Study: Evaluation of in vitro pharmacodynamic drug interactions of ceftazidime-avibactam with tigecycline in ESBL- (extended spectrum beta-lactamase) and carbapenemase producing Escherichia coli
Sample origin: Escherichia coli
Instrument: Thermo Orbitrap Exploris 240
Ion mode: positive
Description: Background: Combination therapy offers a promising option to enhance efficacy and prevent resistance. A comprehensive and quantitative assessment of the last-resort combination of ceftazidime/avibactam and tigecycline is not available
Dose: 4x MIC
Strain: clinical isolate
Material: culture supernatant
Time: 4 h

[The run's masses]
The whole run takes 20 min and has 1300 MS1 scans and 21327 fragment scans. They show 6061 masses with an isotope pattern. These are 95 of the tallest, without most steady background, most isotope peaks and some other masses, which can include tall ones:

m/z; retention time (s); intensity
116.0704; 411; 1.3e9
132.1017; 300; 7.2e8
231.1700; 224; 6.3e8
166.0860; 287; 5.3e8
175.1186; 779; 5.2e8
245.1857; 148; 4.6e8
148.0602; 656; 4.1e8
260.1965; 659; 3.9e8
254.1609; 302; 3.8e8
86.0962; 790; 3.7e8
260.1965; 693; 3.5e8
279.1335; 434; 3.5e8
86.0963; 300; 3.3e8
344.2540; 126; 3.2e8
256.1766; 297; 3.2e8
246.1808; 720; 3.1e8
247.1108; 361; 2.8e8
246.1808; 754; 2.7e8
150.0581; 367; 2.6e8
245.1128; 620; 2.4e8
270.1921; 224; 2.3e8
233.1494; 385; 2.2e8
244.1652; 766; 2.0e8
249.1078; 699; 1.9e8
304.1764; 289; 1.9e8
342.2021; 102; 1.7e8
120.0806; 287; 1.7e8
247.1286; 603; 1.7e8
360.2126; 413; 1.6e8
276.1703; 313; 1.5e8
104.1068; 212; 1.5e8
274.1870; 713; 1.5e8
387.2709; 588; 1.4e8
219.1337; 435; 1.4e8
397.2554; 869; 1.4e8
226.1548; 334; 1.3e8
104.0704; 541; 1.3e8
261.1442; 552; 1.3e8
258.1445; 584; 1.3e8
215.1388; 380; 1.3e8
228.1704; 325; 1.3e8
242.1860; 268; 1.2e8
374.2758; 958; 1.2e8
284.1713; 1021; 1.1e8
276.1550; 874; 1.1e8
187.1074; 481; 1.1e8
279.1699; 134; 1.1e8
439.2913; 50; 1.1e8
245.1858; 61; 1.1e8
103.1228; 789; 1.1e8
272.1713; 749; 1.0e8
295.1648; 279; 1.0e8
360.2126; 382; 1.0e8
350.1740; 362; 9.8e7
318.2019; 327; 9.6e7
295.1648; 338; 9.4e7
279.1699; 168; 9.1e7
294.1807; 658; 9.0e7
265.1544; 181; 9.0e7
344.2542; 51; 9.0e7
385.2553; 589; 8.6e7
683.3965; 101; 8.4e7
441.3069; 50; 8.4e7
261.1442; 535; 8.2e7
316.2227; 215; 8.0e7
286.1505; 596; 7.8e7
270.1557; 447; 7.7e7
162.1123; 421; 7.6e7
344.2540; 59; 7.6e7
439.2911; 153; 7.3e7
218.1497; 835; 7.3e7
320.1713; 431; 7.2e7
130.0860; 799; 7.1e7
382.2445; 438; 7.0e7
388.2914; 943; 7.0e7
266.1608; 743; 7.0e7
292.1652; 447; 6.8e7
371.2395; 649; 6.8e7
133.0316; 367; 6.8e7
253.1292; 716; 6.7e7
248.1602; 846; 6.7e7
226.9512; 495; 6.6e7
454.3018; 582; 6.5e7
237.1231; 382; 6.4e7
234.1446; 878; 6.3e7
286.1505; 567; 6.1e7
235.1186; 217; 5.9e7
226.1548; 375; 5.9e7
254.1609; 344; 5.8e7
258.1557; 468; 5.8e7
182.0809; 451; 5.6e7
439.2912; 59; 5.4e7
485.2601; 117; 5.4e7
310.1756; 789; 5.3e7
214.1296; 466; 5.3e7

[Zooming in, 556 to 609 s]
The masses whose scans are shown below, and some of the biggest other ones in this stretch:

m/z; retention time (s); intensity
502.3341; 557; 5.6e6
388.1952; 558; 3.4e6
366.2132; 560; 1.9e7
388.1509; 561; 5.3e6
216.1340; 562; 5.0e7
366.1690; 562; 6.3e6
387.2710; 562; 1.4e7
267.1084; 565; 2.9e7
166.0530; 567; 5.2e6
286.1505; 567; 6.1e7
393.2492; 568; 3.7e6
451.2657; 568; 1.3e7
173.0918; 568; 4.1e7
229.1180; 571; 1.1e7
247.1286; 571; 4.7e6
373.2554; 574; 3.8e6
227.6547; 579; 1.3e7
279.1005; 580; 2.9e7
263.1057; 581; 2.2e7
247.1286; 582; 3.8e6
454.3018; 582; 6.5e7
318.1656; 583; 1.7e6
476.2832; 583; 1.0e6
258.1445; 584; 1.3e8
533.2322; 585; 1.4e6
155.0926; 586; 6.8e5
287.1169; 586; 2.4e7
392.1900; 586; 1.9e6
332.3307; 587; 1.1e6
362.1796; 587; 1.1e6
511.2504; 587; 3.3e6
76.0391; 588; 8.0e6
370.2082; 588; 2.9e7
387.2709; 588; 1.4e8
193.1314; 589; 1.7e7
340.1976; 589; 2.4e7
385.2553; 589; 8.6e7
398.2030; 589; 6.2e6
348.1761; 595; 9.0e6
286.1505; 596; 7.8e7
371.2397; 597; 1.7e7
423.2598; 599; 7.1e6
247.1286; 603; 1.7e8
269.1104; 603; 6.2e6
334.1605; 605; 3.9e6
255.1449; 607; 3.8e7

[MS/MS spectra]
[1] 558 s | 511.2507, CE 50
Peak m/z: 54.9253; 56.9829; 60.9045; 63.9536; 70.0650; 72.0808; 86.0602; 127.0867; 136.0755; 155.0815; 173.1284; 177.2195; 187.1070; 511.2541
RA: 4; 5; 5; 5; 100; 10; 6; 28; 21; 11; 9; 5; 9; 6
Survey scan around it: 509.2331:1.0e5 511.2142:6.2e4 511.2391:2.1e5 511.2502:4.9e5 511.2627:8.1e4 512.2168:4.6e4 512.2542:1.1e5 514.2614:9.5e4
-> Tentatively CC(NC(=O)C1CCCN1C(=O)CNC(=O)C1CC(O)CN1C(=O)C1CCCN1C(=O)CN)C(=O)O or a related isomer (C22H34N6O8, [M+H]+). Confidence 0.51. Class: Polypeptides.
Fragment ions:
  70.0650 = C4H8N+
  72.0808 = C4H10N+
  86.0602 = C4H8NO+
  127.0867 = C6H11N2O+
  136.0755 = C8H10NO+
  155.0815 = C7H11N2O2+
  173.1284 = C8H17N2O2+
  187.1070 = C8H15N2O3+
  511.2541 = C22H35N6O8+ (precursor)

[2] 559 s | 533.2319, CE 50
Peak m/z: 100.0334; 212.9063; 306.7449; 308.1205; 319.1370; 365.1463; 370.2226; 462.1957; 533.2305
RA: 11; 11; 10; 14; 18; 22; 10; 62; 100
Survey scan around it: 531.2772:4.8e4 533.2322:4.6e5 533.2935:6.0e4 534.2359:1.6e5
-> Elutes with scan 1, and the two masses fit one molecule, C22H34N6O8, as [M+H]+ there and [M+Na]+ here. So this ion is probably C22H34N6NaO8+.
Candidates for C22H34N6O8 [M+Na]+, with the chance of each:
  10% CC(NC(=O)C1CCCN1C(=O)CNC(=O)C1CC(O)CN1C(=O)C1CCCN1C(=O)CN)C(=O)O
  90% none of these
Fragment ions:
  462.1957 = C19H29N5NaO7+ (C3H5NO lost)
  533.2305 = C22H34N6NaO8+ (precursor)

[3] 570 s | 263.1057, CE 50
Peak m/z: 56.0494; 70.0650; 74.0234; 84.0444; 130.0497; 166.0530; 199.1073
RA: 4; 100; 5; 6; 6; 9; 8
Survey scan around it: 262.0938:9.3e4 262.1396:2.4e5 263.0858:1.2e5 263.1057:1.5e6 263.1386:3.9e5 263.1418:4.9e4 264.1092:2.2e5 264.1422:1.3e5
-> C10H19N2O4S+; most likely C10H18N2O4S as [M+H]+. No structure assigned. Confidence 1.00. Class: Carboxylic acids and derivatives.
Candidates for C10H18N2O4S [M+H]+, with the chance of each:
  21% CS(=O)CCC(NC(=O)C1CCCN1)C(=O)O (in silico)
  79% none of these
Fragment ions:
  56.0494 = C3H6N+
  70.0650 = C4H8N+ (C6H11NO4S lost)
  74.0234 = C2H4NO2+ (C8H15NO2S lost)
  84.0444 = C4H6NO+ (C6H13NO3S lost)
  130.0497 = C5H8NO3+ (C5H11NOS lost)
  166.0530 = C5H12NO3S+ (C5H7NO lost)
  199.1073 = C9H15N2O3+ (CH4OS lost)

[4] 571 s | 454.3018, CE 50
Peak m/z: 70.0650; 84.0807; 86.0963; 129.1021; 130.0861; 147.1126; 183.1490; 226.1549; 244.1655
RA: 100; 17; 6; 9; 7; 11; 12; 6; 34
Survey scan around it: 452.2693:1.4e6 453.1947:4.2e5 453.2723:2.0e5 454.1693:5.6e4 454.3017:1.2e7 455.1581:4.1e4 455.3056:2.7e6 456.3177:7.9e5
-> The ion is C22H40N5O5+. Confidence 1.00. Class: Polypeptides.
Fragment ions:
  70.0650 = C4H8N+
  84.0807 = C5H10N+
  86.0963 = C5H12N+
  129.1021 = C6H13N2O+
  130.0861 = C6H12NO2+
  147.1126 = C6H15N2O2+
  183.1490 = C10H19N2O+
  226.1549 = C11H20N3O2+
  244.1655 = C11H22N3O3+

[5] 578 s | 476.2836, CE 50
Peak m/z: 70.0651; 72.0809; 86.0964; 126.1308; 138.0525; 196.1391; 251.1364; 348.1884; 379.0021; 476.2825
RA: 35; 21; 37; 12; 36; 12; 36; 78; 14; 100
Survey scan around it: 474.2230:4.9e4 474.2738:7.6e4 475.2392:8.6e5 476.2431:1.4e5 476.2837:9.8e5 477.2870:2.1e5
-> C22H39N5NaO5+; most likely C22H39N5O5 as [M+Na]+. No structure assigned. Confidence 0.93.
Fragment ions:
  70.0651 = C4H8N+
  72.0809 = C4H10N+
  86.0964 = C5H12N+
  138.0525 = C5H9NNaO2+
  251.1364 = C11H20N2NaO3+
  348.1884 = C16H27N3NaO4+ (C6H12N2O lost)
  476.2825 = C22H39N5NaO5+ (precursor)

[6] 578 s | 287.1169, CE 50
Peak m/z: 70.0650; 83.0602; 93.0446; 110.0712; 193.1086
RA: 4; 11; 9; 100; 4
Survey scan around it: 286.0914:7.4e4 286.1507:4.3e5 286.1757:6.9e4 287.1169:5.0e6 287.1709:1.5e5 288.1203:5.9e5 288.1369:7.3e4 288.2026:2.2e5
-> C11H19N4O3S+; most likely C11H18N4O3S as [M+H]+. No structure assigned. Confidence 1.00. Class: Carboxylic acids and derivatives.
Fragment ions:
  70.0650 = C4H8N+
  83.0602 = C4H7N2+
  93.0446 = C5H5N2+ (C6H14N2O3S lost)
  110.0712 = C5H8N3+ (C6H11NO3S lost)

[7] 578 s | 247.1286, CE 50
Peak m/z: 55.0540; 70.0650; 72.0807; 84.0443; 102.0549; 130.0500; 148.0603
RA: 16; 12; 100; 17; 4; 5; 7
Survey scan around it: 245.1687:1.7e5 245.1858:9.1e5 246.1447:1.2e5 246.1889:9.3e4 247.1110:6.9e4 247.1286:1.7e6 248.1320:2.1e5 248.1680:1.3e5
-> The ion is C10H19N2O5+. Confidence 1.00. Class: Carboxylic acids and derivatives. May be an in-source fragment.
Fragment ions:
  55.0540 = C4H7+ (C6H12N2O5 lost)
  70.0650 = C4H8N+ (C6H11NO5 lost)
  72.0807 = C4H10N+ (C6H9NO5 lost)
  84.0443 = C4H6NO+ (C6H13NO4 lost)
  102.0549 = C4H8NO2+ (C6H11NO3 lost)
  130.0500 = C5H8NO3+ (C5H11NO2 lost)
  148.0603 = C5H10NO4+ (C5H9NO lost)

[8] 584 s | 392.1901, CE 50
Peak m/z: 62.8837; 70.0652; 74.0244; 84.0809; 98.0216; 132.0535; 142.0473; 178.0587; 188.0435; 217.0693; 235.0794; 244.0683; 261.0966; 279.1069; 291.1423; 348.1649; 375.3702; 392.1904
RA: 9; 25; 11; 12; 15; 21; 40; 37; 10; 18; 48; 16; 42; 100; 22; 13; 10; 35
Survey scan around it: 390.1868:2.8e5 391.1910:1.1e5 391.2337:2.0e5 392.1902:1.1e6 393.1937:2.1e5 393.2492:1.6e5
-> Tentatively CCC(C)C(NC(=O)C(Cc1cnc[nH]1)NC(=O)C(N)C(C)O)C(=O)O or a related isomer (C16H27N5O5, [M+Na]+). Confidence 0.52. Class: Polypeptides.
Fragment ions:
  70.0652 = C4H8N+
  74.0244 = C2H4NO2+
  84.0809 = C5H10N+
  98.0216 = C2H5NNaO2+
  132.0535 = C5H7N3Na+
  142.0473 = C4H9NNaO3+
  178.0587 = C6H9N3NaO2+
  188.0435 = C7H7N3NaO2+
  217.0693 = C8H10N4NaO2+ (C8H17NO3 lost)
  235.0794 = C8H12N4NaO3+ (C8H15NO2 lost)
  261.0966 = C12H16NNaO4+•
  279.1069 = C10H16N4NaO4+ (C6H11NO lost)
  291.1423 = C12H20N4NaO3+ (C4H7NO2 lost)
  392.1904 = C16H27N5NaO5+ (precursor)

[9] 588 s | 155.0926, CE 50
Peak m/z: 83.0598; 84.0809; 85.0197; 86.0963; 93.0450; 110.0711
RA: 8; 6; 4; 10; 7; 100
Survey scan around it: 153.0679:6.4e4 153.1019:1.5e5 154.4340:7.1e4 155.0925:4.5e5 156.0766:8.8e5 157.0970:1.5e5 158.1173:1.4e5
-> C6H11N4O+; most likely C6H10N4O as [M+H]+. No structure assigned. Confidence 0.99. Class: Carboxylic acids and derivatives.
Candidates for C6H10N4O [M+H]+, with the chance of each:
  45% 2-amino-3-(1H-imidazol-5-yl)propanimidic acid, N=C(O)C(N)Cc1cnc[nH]1
  55% none of these
Fragment ions:
  83.0598 = C4H7N2+ (C2H4N2O lost)
  84.0809 = C5H10N+ (CHN3O lost)
  93.0450 = C5H5N2+ (CH6N2O lost)
  110.0711 = C5H8N3+ (CH3NO lost)

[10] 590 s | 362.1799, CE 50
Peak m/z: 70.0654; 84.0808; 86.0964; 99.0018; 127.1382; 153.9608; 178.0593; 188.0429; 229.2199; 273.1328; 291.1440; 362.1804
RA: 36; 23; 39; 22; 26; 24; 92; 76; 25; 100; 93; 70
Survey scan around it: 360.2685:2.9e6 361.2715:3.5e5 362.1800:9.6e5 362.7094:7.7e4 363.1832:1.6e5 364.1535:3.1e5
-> C15H25N5NaO4+; most likely C15H25N5O4 as [M+Na]+. No structure assigned. Confidence 0.93. Class: Polypeptides. This ion alone may not settle the call.
Fragment ions:
  70.0654 = C4H8N+
  84.0808 = C5H10N+
  86.0964 = C5H12N+
  178.0593 = C6H9N3NaO2+ (C9H16N2O2 lost)
  188.0429 = C7H7N3NaO2+ (C8H18N2O2 lost)
  273.1328 = C12H18N4NaO2+ (C3H7NO2 lost)
  362.1804 = C15H25N5NaO4+ (precursor)

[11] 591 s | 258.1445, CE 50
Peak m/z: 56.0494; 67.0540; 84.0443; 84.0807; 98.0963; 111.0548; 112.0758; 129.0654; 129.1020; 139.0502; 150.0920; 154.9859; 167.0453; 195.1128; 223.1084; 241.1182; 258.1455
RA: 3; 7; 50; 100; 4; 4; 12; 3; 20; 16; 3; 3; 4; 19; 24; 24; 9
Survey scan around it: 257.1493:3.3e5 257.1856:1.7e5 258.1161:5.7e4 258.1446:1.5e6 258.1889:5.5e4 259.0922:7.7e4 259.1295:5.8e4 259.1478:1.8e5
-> C11H20N3O4+; most likely C11H19N3O4 as [M+H]+. No structure assigned. Confidence 0.72. Class: Carboxylic acids and derivatives.
Fragment ions:
  67.0540 = C5H7+ (C6H13N3O4 lost)
  84.0443 = C4H6NO+ (C7H14N2O3 lost)
  84.0807 = C5H10N+ (C6H10N2O4 lost)
  112.0758 = C6H10NO+ (C5H10N2O3 lost)
  129.1020 = C6H13N2O+ (C5H7NO3 lost)
  139.0502 = C6H7N2O2+ (C5H13NO2 lost)
  195.1128 = C10H15N2O2+ (CH5NO2 lost)
  223.1084 = C11H15N2O3+ (H2O + NH3 lost)
  241.1182 = C11H17N2O4+ (NH3 lost)
  258.1455 = C11H20N3O4+ (precursor)

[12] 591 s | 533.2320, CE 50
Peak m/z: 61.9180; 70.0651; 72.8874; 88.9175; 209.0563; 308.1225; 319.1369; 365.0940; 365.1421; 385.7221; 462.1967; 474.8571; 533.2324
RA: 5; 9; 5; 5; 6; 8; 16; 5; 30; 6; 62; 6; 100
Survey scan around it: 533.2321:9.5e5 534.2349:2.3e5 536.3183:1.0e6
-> This mass peaks at the same time as that of scan 1, and the two masses fit one molecule, C22H34N6O8, as [M+H]+ there and [M+Na]+ here. So this ion is probably C22H34N6NaO8+.
Candidates for C22H34N6O8 [M+Na]+, with the chance of each:
  10% CC(NC(=O)C1CCCN1C(=O)CNC(=O)C1CC(O)CN1C(=O)C1CCCN1C(=O)CN)C(=O)O
  90% none of these
Fragment ions:
  70.0651 = C4H8N+
  533.2324 = C22H34N6NaO8+ (precursor)

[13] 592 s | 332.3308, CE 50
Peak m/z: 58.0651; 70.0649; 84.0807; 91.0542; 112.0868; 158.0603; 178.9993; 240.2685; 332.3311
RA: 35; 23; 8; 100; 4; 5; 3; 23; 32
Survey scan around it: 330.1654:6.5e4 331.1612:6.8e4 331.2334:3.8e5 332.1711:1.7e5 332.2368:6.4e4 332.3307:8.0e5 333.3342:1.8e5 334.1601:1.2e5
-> The ion is C23H42N+. Confidence 1.00. Class: Benzene and substituted derivatives.
Fragment ions:
  58.0651 = C3H8N+
  70.0649 = C4H8N+
  84.0807 = C5H10N+
  91.0542 = C7H7+
  240.2685 = C16H34N+ (C7H8 lost)
  332.3311 = C23H42N+ (precursor)

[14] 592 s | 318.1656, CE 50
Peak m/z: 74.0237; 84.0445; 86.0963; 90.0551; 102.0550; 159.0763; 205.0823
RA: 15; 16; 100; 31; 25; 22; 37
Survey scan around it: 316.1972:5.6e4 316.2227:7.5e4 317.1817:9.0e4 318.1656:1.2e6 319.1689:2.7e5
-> C13H24N3O6+; most likely C13H23N3O6 as [M+H]+. No structure assigned. Confidence 0.97. Class: Carboxylic acids and derivatives.
Candidates for C13H23N3O6 [M+H]+, with the chance of each:
  13% Leu-Asp-Ala, CC(C)CC(N)C(=O)NC(CC(=O)O)C(=O)NC(C)C(=O)O
  8% Ile-Asp-Ala, CCC(C)C(N)C(=O)NC(CC(=O)O)C(=O)NC(C)C(=O)O
  79% none of these
Fragment ions:
  74.0237 = C2H4NO2+
  84.0445 = C4H6NO+
  86.0963 = C5H12N+
  90.0551 = C3H8NO2+
  102.0550 = C4H8NO2+
  159.0763 = C6H11N2O3+ (C7H13NO3 lost)
  205.0823 = C7H13N2O5+ (C6H11NO lost)

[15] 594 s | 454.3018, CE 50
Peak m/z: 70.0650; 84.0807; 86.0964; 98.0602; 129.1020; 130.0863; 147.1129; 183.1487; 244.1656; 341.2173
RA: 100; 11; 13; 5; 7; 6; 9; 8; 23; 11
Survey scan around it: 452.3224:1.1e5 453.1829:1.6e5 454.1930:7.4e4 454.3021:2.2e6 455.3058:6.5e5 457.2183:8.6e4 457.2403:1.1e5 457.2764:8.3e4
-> C22H40N5O5+; most likely C22H39N5O5 as [M+H]+. No structure assigned. Confidence 1.00. Class: Polypeptides.
Candidates for C22H39N5O5 [M+H]+, with the chance of each:
  20% CCC(C)C(N)C(=O)N1CCCC1C(=O)N1CCCC1C(=O)NC(CCCCN)C(=O)O (in silico)
  80% none of these
Fragment ions:
  70.0650 = C4H8N+
  84.0807 = C5H10N+
  86.0964 = C5H12N+
  98.0602 = C5H8NO+
  129.1020 = C6H13N2O+
  130.0863 = C6H12NO2+
  147.1129 = C6H15N2O2+
  183.1487 = C10H19N2O+
  244.1656 = C11H22N3O3+
  341.2173 = C16H29N4O4+ (C6H11NO lost)

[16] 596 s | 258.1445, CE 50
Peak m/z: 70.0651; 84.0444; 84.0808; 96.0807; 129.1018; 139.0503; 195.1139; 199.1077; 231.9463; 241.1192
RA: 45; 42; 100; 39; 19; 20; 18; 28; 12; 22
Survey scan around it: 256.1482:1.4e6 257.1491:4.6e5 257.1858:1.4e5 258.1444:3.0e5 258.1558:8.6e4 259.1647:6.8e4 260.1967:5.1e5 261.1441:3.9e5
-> C11H20N3O4+; most likely C11H19N3O4 as [M+H]+. No structure assigned. Confidence 0.73. Class: Carboxylic acids and derivatives.
Fragment ions:
  70.0651 = C4H8N+ (C7H12N2O4 lost)
  84.0444 = C4H6NO+ (C7H14N2O3 lost)
  84.0808 = C5H10N+ (C6H10N2O4 lost)
  96.0807 = C6H10N+ (C5H10N2O4 lost)
  129.1018 = C6H13N2O+ (C5H7NO3 lost)
  139.0503 = C6H7N2O2+ (C5H13NO2 lost)
  199.1077 = C9H15N2O3+ (C2H5NO lost)

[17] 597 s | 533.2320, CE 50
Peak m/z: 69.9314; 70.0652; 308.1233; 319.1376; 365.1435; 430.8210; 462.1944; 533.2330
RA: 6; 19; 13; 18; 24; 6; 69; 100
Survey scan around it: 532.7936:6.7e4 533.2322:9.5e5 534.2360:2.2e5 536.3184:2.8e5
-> This mass peaks at the same time as that of scan 1, and the two masses fit one molecule, C22H34N6O8, as [M+H]+ there and [M+Na]+ here. The ion is then C22H34N6NaO8+.
Candidates for C22H34N6O8 [M+Na]+, with the chance of each:
  10% CC(NC(=O)C1CCCN1C(=O)CNC(=O)C1CC(O)CN1C(=O)C1CCCN1C(=O)CN)C(=O)O
  90% none of these
Fragment ions:
  70.0652 = C4H8N+
  308.1233 = C14H18N3O5+
  365.1435 = C14H22N4NaO6+ (C8H12N2O2 lost)
  462.1944 = C19H29N5NaO7+ (C3H5NO lost)
  533.2330 = C22H34N6NaO8+ (precursor)

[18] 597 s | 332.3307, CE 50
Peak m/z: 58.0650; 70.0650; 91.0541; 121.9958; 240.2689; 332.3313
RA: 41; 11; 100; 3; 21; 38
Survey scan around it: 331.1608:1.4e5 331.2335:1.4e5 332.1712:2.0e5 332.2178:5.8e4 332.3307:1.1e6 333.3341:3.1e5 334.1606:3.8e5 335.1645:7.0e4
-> The ion is C23H42N+. Confidence 1.00. Class: Benzene and substituted derivatives.
Fragment ions:
  58.0650 = C3H8N+
  70.0650 = C4H8N+
  91.0541 = C7H7+
  240.2689 = C16H34N+ (C7H8 lost)
  332.3313 = C23H42N+ (precursor)

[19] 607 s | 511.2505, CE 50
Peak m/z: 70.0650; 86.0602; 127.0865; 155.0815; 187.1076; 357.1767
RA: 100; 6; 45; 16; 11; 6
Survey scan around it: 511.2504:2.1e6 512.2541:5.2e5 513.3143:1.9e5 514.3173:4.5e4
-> Tentatively CC(NC(=O)C1CCCN1C(=O)CNC(=O)C1CC(O)CN1C(=O)C1CCCN1C(=O)CN)C(=O)O or a related isomer (C22H34N6O8, [M+H]+). Confidence 0.54. Class: Polypeptides.
Fragment ions:
  70.0650 = C4H8N+
  86.0602 = C4H8NO+
  127.0865 = C6H11N2O+
  155.0815 = C7H11N2O2+
  187.1076 = C8H15N2O3+
  357.1767 = C15H25N4O6+ (C7H10N2O2 lost)

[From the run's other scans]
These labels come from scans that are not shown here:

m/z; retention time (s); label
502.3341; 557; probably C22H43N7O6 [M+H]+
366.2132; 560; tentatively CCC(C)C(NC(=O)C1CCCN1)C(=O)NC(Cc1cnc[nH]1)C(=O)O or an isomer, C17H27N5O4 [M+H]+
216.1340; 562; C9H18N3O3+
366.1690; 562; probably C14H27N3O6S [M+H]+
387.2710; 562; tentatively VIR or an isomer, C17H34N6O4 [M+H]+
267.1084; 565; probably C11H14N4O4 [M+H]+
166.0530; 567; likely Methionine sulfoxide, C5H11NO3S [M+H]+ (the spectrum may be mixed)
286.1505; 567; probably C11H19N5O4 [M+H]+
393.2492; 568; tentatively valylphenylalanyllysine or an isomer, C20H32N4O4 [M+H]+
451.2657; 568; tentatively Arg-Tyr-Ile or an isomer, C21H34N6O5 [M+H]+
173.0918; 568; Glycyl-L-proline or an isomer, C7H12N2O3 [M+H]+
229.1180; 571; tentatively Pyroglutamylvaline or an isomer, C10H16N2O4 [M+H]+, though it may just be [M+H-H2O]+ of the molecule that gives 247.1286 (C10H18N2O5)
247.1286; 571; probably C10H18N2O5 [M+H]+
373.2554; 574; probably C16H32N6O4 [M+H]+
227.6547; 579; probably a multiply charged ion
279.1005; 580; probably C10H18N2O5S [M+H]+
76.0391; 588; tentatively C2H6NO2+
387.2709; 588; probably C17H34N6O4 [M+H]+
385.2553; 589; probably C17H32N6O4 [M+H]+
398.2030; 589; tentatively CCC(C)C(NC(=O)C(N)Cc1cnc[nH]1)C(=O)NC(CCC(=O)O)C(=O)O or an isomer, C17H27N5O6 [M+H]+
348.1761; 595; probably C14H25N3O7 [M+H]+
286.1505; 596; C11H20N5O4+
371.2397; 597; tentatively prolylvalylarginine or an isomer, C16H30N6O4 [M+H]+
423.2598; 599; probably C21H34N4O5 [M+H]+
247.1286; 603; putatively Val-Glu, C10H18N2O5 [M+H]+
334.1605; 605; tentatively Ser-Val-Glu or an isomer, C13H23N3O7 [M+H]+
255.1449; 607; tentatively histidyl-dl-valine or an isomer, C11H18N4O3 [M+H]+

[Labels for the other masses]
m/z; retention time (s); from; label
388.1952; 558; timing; probably [M+Na]+ of the molecule that gives 366.2132 (C17H27N5O4)
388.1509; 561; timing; probably [M+Na]+ of the molecule that gives 366.1690 (C14H27N3O6S)
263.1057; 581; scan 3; probably C10H18N2O4S [M+H]+
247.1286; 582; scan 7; C10H19N2O5+
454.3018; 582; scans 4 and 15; probably C22H39N5O5 [M+H]+
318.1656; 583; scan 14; probably C13H23N3O6 [M+H]+
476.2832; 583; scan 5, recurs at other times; probably C22H39N5O5 [M+Na]+ (perhaps background, or a peak's tail)
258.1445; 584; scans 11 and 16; probably C11H19N3O4 [M+H]+
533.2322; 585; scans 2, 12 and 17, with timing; probably [M+Na]+ of the molecule that gives 511.2504 (C22H34N6O8)
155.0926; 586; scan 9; probably C6H10N4O [M+H]+
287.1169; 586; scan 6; probably C11H18N4O3S [M+H]+
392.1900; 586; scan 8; tentatively CCC(C)C(NC(=O)C(Cc1cnc[nH]1)NC(=O)C(N)C(C)O)C(=O)O or an isomer, C16H27N5O5 [M+Na]+
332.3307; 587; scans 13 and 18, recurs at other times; C23H42N+ (perhaps background, or a peak's tail)
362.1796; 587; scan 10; probably C15H25N5O4 [M+Na]+
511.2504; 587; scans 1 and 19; tentatively CC(NC(=O)C1CCCN1C(=O)CNC(=O)C1CC(O)CN1C(=O)C1CCCN1C(=O)CN)C(=O)O or an isomer, C22H34N6O8 [M+H]+
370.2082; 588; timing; probably [M+H]+ of the molecule that gives 392.1900 (C16H27N5O5)
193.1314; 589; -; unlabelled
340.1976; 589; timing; probably [M+H]+ of the molecule that gives 362.1796 (C15H25N5O4)
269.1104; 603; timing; probably [M+Na]+ of the molecule that gives 247.1286 (putatively Val-Glu)

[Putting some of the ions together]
- At 560 s, 2 masses probably come from one molecule, tentatively CCC(C)C(NC(=O)C1CCCN1)C(=O)NC(Cc1cnc[nH]1)C(=O)O or an isomer (C17H27N5O4): 366.2132 [M+H]+ and 388.1952 [M+Na]+.
- At 562 s, 2 masses probably come from one molecule, C14H27N3O6S: 366.1690 [M+H]+ and 388.1509 [M+Na]+.
- At 586 s, 2 masses probably come from one molecule, tentatively CCC(C)C(NC(=O)C(Cc1cnc[nH]1)NC(=O)C(N)C(C)O)C(=O)O or an isomer (C16H27N5O5): 392.1900 [M+Na]+ and 370.2082 [M+H]+.
- At 587 s, 2 masses probably come from one molecule, tentatively CC(NC(=O)C1CCCN1C(=O)CNC(=O)C1CC(O)CN1C(=O)C1CCCN1C(=O)CN)C(=O)O or an isomer (C22H34N6O8): 511.2504 [M+H]+ and 533.2322 [M+Na]+.
- At 587 s, 2 masses probably come from one molecule, C15H25N5O4: 362.1796 [M+Na]+ and 340.1976 [M+H]+.
- At 603 s, 2 masses probably come from one molecule, putatively Val-Glu (C10H18N2O5): 247.1286 [M+H]+ and 269.1104 [M+Na]+.